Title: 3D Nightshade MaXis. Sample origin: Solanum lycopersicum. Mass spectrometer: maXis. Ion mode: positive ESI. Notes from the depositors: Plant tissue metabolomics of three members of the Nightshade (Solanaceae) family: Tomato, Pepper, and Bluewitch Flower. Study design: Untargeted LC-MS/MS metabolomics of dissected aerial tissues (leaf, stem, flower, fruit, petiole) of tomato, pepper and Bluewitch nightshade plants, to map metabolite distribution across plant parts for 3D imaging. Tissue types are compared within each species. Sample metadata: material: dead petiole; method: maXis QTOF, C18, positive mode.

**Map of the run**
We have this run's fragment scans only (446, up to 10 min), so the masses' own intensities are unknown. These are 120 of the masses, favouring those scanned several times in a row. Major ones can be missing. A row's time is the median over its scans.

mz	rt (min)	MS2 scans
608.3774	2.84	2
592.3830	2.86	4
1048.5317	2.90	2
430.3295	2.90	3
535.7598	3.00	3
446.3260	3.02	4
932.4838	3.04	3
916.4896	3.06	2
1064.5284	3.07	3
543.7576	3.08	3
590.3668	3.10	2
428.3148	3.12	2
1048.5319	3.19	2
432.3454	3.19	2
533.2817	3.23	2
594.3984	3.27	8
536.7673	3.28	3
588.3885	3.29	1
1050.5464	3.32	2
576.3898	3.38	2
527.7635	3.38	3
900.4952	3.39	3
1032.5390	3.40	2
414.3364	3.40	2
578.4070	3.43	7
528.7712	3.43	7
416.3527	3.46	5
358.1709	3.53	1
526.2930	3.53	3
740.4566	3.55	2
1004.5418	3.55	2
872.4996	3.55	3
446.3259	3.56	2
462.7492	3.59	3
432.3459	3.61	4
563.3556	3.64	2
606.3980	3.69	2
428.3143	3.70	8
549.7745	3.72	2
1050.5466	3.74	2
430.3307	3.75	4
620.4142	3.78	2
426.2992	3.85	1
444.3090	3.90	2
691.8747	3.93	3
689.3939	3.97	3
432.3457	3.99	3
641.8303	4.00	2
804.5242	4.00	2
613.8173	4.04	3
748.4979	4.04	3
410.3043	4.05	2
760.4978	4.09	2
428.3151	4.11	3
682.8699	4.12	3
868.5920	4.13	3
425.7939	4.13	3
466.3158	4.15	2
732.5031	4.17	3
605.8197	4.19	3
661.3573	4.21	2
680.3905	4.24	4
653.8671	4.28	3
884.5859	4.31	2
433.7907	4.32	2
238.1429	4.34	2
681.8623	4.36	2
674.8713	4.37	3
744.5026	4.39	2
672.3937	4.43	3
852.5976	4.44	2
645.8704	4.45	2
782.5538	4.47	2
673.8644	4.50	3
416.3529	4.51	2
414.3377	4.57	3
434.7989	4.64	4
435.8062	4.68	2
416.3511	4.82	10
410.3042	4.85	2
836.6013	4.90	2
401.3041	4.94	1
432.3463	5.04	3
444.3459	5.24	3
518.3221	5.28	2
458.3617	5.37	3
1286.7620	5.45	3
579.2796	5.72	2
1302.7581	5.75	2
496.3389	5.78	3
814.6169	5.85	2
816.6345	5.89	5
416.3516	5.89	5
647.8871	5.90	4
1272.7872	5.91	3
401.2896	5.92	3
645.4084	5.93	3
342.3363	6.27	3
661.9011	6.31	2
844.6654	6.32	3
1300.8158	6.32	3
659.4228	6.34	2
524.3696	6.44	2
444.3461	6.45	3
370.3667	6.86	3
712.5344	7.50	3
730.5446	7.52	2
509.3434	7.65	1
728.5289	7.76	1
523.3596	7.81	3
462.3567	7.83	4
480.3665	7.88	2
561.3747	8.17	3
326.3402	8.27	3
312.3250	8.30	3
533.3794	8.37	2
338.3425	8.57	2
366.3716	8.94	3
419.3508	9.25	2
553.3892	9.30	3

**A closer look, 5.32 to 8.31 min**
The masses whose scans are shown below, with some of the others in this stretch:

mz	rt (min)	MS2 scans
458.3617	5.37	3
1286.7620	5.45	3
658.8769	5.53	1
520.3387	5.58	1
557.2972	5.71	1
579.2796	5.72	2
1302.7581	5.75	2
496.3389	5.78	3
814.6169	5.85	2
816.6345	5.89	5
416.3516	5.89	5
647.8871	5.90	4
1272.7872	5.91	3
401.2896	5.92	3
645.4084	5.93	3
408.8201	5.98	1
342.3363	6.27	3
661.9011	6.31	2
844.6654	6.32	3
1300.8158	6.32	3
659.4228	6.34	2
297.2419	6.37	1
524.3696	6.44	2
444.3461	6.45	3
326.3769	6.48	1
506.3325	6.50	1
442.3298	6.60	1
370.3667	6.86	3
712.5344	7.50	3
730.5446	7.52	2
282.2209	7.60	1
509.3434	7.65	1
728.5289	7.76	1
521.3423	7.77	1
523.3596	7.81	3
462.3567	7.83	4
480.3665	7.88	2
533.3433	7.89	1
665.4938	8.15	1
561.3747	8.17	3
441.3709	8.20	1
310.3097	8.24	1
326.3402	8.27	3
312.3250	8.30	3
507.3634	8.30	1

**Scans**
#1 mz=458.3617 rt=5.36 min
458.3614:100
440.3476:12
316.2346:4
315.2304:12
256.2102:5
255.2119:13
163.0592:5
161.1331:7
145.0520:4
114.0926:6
Small ions: 114.0926 C6H12NO+.

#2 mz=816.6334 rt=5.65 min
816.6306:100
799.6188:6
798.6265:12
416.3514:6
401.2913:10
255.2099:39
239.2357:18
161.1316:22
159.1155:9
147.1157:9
Neutral losses: H2O to 798.6265.

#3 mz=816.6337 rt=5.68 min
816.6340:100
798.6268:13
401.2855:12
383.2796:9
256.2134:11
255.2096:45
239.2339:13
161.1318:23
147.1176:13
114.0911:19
Neutral losses: H2O to 798.6268.

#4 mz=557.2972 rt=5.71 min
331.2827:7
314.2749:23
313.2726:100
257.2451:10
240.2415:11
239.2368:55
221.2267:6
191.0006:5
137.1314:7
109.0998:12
Tentatively the lipid SQMG 16:0 (C25H48O11S, [M+H]+).
Assigned peaks:
  m/z 331.2827 C19H39O4+
  m/z 313.2726 C19H37O3+
  m/z 239.2368 C16H31O+
  m/z 221.2267 C16H29+
  m/z 191.0006 C6H7O5S+
  m/z 137.1314 C10H17+
  m/z 109.0998 C8H13+

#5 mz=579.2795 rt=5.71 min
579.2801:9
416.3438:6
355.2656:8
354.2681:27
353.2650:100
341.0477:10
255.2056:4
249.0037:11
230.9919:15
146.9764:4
Appears at about the same time as scan 4, and the two masses fit one molecule, C25H48O11S, as [M+H]+ there and [M+Na]+ here. Likely the lipid SQMG 16:0 (C25H48O11S, [M+Na]+).
Assigned peaks:
  m/z 579.2801 precursor
  m/z 353.2650 C19H38NaO4+

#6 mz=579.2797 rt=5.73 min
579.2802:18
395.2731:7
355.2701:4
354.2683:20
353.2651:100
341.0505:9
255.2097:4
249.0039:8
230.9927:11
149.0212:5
Appears at about the same time as scan 4, and together they fit one molecule, C25H48O11S, as [M+H]+ there and [M+Na]+ here. Likely the lipid SQMG 16:0 (C25H48O11S, [M+Na]+).
Assigned peaks:
  m/z 579.2802 precursor
  m/z 395.2731 C21H40NaO5+
  m/z 353.2651 C19H38NaO4+
  m/z 341.0505 C9H18NaO10S+

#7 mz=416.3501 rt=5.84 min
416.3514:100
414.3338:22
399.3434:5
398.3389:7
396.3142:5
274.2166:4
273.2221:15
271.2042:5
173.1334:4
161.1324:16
Composition C27H46NO2+; not identified further. Class: Steroids and steroid derivatives.
Assigned peaks:
  m/z 398.3389 C27H44NO+ loss of H2O
  m/z 274.2166 C18H28NO+
  m/z 271.2042 C19H27O+
  m/z 173.1334 C13H17+

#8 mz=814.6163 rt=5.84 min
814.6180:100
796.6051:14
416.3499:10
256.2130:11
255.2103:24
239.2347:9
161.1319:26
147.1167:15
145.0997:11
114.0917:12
Neutral losses: H2O to 796.6051.

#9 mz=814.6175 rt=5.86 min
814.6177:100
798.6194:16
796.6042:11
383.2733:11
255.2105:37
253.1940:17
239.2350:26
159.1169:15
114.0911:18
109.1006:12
Neutral losses: H2O to 796.6042. Small ions: 159.1169 C12H15+.

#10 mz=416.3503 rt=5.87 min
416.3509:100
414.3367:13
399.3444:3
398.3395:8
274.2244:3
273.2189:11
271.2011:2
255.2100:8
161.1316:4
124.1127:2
Composition C27H46NO2+; not identified further. Class: Steroids and steroid derivatives.
Assigned peaks:
  m/z 398.3395 C27H44NO+ loss of H2O
  m/z 124.1127 C8H14N+

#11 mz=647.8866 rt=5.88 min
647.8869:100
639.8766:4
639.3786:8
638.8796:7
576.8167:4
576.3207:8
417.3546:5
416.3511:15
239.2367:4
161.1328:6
Not annotated.

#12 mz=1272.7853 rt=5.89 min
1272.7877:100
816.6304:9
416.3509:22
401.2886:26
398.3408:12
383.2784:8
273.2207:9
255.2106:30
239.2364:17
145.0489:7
Ion C66H114NO22+, likely [M+H]+ of C66H113NO22; structure open.
Assigned peaks:
  m/z 1272.7877 precursor
  m/z 816.6304 C49H86NO8+
  m/z 401.2886 C22H41O6+
  m/z 398.3408 C27H44NO+
  m/z 383.2784 C22H39O5+
  m/z 239.2364 C16H31O+

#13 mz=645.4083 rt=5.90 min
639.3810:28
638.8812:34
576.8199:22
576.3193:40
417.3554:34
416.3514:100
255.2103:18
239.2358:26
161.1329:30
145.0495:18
Unknown.

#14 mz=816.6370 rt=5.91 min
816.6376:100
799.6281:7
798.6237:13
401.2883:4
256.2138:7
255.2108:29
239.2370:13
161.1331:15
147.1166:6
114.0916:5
Neutral losses: H2O to 798.6237.

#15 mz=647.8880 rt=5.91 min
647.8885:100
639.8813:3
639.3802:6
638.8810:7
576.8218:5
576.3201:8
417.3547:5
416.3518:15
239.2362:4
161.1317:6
Not annotated.

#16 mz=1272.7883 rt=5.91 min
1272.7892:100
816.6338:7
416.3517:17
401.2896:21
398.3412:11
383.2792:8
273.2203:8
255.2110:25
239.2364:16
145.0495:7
Ion C66H114NO22+, likely [M+H]+ of C66H113NO22; structure open.
Assigned peaks:
  m/z 1272.7892 precursor
  m/z 816.6338 C49H86NO8+
  m/z 401.2896 C22H41O6+
  m/z 398.3412 C27H44NO+
  m/z 383.2792 C22H39O5+
  m/z 239.2364 C16H31O+

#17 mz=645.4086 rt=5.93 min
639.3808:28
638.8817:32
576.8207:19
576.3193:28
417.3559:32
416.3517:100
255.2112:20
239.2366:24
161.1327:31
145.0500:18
Unknown.

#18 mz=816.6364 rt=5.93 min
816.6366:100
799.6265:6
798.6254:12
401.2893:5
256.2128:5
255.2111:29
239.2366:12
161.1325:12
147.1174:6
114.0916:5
Neutral losses: H2O to 798.6254.

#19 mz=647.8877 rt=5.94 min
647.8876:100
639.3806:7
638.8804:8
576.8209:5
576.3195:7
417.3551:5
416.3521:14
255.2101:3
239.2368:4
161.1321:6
Unknown.

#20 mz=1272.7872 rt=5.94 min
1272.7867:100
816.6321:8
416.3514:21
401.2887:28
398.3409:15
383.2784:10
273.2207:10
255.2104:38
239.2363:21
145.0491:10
Ion C66H114NO22+, likely [M+H]+ of C66H113NO22; structure open.
Assigned peaks:
  m/z 1272.7867 precursor
  m/z 816.6321 C49H86NO8+
  m/z 401.2887 C22H41O6+
  m/z 398.3409 C27H44NO+
  m/z 383.2784 C22H39O5+
  m/z 239.2363 C16H31O+

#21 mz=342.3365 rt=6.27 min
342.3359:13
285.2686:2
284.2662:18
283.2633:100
Likely hexadecanoylcholine, CCCCCCCCCCCCCCCC(=O)OCC[N+](C)(C)C or a close isomer (C21H44NO2, [M]+).
Assigned peaks:
  m/z 342.3359 precursor
  m/z 283.2633 C18H35O2+ loss of C3H9N

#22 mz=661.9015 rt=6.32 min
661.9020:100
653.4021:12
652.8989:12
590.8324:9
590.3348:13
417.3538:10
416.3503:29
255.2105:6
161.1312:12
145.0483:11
Unknown.

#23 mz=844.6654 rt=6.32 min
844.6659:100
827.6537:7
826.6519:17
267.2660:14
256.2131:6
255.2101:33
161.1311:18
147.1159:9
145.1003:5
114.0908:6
Ion formula probably C51H90NO8+.
Assigned peaks:
  m/z 844.6659 precursor
  m/z 826.6519 C51H88NO7+ loss of H2O
  m/z 267.2660 C18H35O+
  m/z 145.1003 C11H13+
  m/z 114.0908 C6H12NO+
Candidates for C51H89NO8 [M+H]+, with the chance of each:
  CCCCCCCCCCCCCCCCCC(=O)OCC1OC(OC2CCC3(C)C(CCC4C3CCC3(C)C4CC4OC5(CCC(C)CN5)C(C)C43)C2)C(O)C(O)C1O (in silico): 0.05
  CCCCCCCCCCCCCCCCCC(=O)OC1C(OC2CCC3(C)C(CCC4C3CCC3(C)C4CC4OC5(CCC(C)CN5)C(C)C43)C2)OC(CO)C(O)C1O (in silico): 0.05
  other: 0.90

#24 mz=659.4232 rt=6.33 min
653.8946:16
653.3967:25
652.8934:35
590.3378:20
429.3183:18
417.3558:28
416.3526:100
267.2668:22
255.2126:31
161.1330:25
No annotation.

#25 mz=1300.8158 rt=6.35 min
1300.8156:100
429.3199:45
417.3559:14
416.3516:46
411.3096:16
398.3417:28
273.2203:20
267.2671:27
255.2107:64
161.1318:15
Unknown.

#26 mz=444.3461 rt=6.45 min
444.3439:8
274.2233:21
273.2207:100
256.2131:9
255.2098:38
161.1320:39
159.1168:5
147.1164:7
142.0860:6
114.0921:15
Tentatively CC1CCC2(OC3CC4C5CCC6CC(O)CCC6(C)C5CCC4(C)C3C2C)N(C=O)C1 or a related isomer (C28H45NO3, [M+H]+). Class: Steroids and steroid derivatives.
Assigned peaks:
  m/z 444.3439 precursor
  m/z 159.1168 C12H15+
  m/z 142.0860 C7H12NO2+
  m/z 114.0921 C6H12NO+
Candidates for C28H45NO3 [M+H]+, with the chance of each:
  CC1CCC2(OC3CC4C5CCC6CC(O)CCC6(C)C5CCC4(C)C3C2C)N(C=O)C1: 0.30
  CC1CCC2(NC1)OC1CC3C4CCC5CC(OC=O)CCC5(C)C4CCC3(C)C1C2C (in silico): 0.05
  other: 0.65

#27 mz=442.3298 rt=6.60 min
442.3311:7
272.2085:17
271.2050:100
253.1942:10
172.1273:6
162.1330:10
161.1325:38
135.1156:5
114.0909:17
Ion C28H44NO3+, likely [M+H]+ of C28H43NO3; structure open. Class: Steroids and steroid derivatives.
Assigned peaks:
  m/z 442.3311 precursor
  m/z 271.2050 C19H27O+
  m/z 253.1942 C19H25+
  m/z 135.1156 C10H15+
  m/z 114.0909 C6H12NO+
Candidates for C28H43NO3 [M+H]+, with the chance of each:
  CC1CCC2(OC3CC4C5CC=C6CC(O)CCC6(C)C5CCC4(C)C3C2C)N(C=O)C1 (in silico): 0.13
  other: 0.87

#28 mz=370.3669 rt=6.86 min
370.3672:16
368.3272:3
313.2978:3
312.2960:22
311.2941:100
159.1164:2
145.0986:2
Likely Choline stearate, CCCCCCCCCCCCCCCCCC(=O)OCC[N+](C)(C)C or a close isomer (C23H48NO2, [M]+). Class: Organonitrogen compounds.
Assigned peaks:
  m/z 370.3672 precursor
  m/z 311.2941 C20H39O2+ loss of C3H9N

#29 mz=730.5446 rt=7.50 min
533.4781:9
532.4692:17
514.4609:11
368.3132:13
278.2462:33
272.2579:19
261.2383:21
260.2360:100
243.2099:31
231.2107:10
Likely the lipid HexCer 34:2;O4 (C40H75NO10, [M+H]+).
Assigned peaks:
  m/z 533.4781 C31H65O6+
  m/z 368.3132 C22H42NO3+
  m/z 278.2462 C18H32NO+
  m/z 272.2579 C16H34NO2+
  m/z 260.2360 C18H30N+
  m/z 243.2099 C18H27+
  m/z 231.2107 C17H27+

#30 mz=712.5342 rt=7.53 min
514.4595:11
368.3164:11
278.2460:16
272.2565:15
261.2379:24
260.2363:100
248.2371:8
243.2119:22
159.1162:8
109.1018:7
Appears at about the same time as scan 29, and together they fit one molecule, C40H75NO10, as [M+H]+ there and [M+H-H2O]+ here. Without that clue: Tentatively the lipid HexCer 34:3;O3 (C40H73NO9, [M+H]+).
Assigned peaks:
  m/z 514.4595 C34H60NO2+
  m/z 368.3164 C22H42NO3+
  m/z 278.2460 C18H32NO+
  m/z 272.2565 C16H34NO2+
  m/z 260.2363 C18H30N+
  m/z 248.2371 C17H30N+
  m/z 243.2119 C18H27+
  m/z 159.1162 C12H15+
  m/z 109.1018 C8H13+

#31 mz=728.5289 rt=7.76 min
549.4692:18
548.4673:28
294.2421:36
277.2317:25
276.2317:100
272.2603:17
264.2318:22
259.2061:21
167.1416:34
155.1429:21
Ion C40H74NO10+, likely [M+H]+ of C40H73NO10; structure open. Class: Sphingolipids.
Assigned peaks:
  m/z 548.4673 C34H62NO4+
  m/z 294.2421 C18H32NO2+
  m/z 276.2317 C18H30NO+
  m/z 272.2603 C16H34NO2+
  m/z 264.2318 C17H30NO+
  m/z 259.2061 C18H27O+
  m/z 167.1416 C11H19O+
  m/z 155.1429 C10H19O+

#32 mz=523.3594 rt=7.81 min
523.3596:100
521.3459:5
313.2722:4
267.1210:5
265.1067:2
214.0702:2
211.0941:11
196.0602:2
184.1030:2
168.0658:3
Ion formula probably C28H52NaO7+.
Assigned peaks:
  m/z 523.3596 precursor
  m/z 313.2722 C19H37O3+
  m/z 211.0941 C9H16NaO4+

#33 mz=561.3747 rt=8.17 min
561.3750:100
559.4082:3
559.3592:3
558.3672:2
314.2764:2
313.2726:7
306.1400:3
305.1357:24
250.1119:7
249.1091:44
Ion formula probably C31H54NaO7+.
Assigned peaks:
  m/z 561.3750 precursor
  m/z 313.2726 C19H37O3+
  m/z 249.1091 C12H18NaO4+

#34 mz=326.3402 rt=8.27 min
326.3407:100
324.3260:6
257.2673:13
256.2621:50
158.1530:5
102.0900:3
Ion C21H44NO+, likely [M+H]+ of C21H43NO; structure open. Class: Fatty Acyls.
Assigned peaks:
  m/z 326.3407 precursor
  m/z 256.2621 C16H34NO+ loss of C5H10
  m/z 158.1530 C9H20NO+
  m/z 102.0900 C5H12NO+
Candidates for C21H43NO [M+H]+, with the chance of each:
  amylamine-C16:0, CCCCCCCCCCCCCCCC(=O)NCCCCC: 0.16
  N-(3-methylbutyl)hexadecanamide, CCCCCCCCCCCCCCCC(=O)NCCC(C)C: 0.10
  CCCCCCCCCCCCCCCC(=O)NCC(C)CC (in silico): 0.06
  other: 0.68

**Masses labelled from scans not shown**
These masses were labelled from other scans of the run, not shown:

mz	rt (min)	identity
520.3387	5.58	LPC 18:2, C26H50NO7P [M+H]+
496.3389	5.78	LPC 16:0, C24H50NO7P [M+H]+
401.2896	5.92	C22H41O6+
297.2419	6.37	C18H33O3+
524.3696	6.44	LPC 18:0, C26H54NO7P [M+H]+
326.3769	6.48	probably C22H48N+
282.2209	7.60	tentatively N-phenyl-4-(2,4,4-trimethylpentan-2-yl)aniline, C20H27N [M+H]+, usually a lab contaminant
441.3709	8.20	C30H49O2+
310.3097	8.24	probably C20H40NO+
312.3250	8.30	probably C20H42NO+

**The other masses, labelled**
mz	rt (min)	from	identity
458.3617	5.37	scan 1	unknown
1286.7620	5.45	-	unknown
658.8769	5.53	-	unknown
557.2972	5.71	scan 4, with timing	probably [M+H]+ of the molecule that gives 579.2796 (likely SQMG 16:0)
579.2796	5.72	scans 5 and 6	likely SQMG 16:0, C25H48O11S [M+Na]+
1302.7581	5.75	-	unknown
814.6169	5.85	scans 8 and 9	unknown
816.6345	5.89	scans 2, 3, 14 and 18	unknown
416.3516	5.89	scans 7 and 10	C27H46NO2+
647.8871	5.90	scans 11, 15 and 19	unknown
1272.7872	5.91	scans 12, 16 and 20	probably C66H113NO22 [M+H]+
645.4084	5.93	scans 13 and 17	unknown
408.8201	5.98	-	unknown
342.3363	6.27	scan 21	likely hexadecanoylcholine or an isomer, C21H44NO2 [M]+
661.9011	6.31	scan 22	unknown
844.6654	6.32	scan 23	tentatively C51H90NO8+
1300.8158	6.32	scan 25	unknown
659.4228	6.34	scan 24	unknown
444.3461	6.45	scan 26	tentatively CC1CCC2(OC3CC4C5CCC6CC(O)CCC6(C)C5CCC4(C)C3C2C)N(C=O)C1 or an isomer, C28H45NO3 [M+H]+
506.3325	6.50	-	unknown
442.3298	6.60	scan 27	probably C28H43NO3 [M+H]+
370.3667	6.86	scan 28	likely Choline stearate or an isomer, C23H48NO2 [M]+
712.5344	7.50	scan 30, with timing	tentatively HexCer 34:3;O3, C40H73NO9 [M+H]+, though it may just be [M+H-H2O]+ of the molecule that gives 730.5446 (likely HexCer 34:2;O4)
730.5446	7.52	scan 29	likely HexCer 34:2;O4, C40H75NO10 [M+H]+
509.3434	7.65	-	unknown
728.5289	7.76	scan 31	probably C40H73NO10 [M+H]+
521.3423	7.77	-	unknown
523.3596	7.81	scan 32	tentatively C28H52NaO7+
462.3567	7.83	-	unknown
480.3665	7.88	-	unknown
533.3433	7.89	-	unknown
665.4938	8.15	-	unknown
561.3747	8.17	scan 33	tentatively C31H54NaO7+
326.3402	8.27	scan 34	probably C21H43NO [M+H]+
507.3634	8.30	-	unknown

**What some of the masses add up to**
- At 5.72 min, 2 masses probably come from one molecule, likely SQMG 16:0 (C25H48O11S): 579.2796 [M+Na]+ and 557.2972 [M+H]+.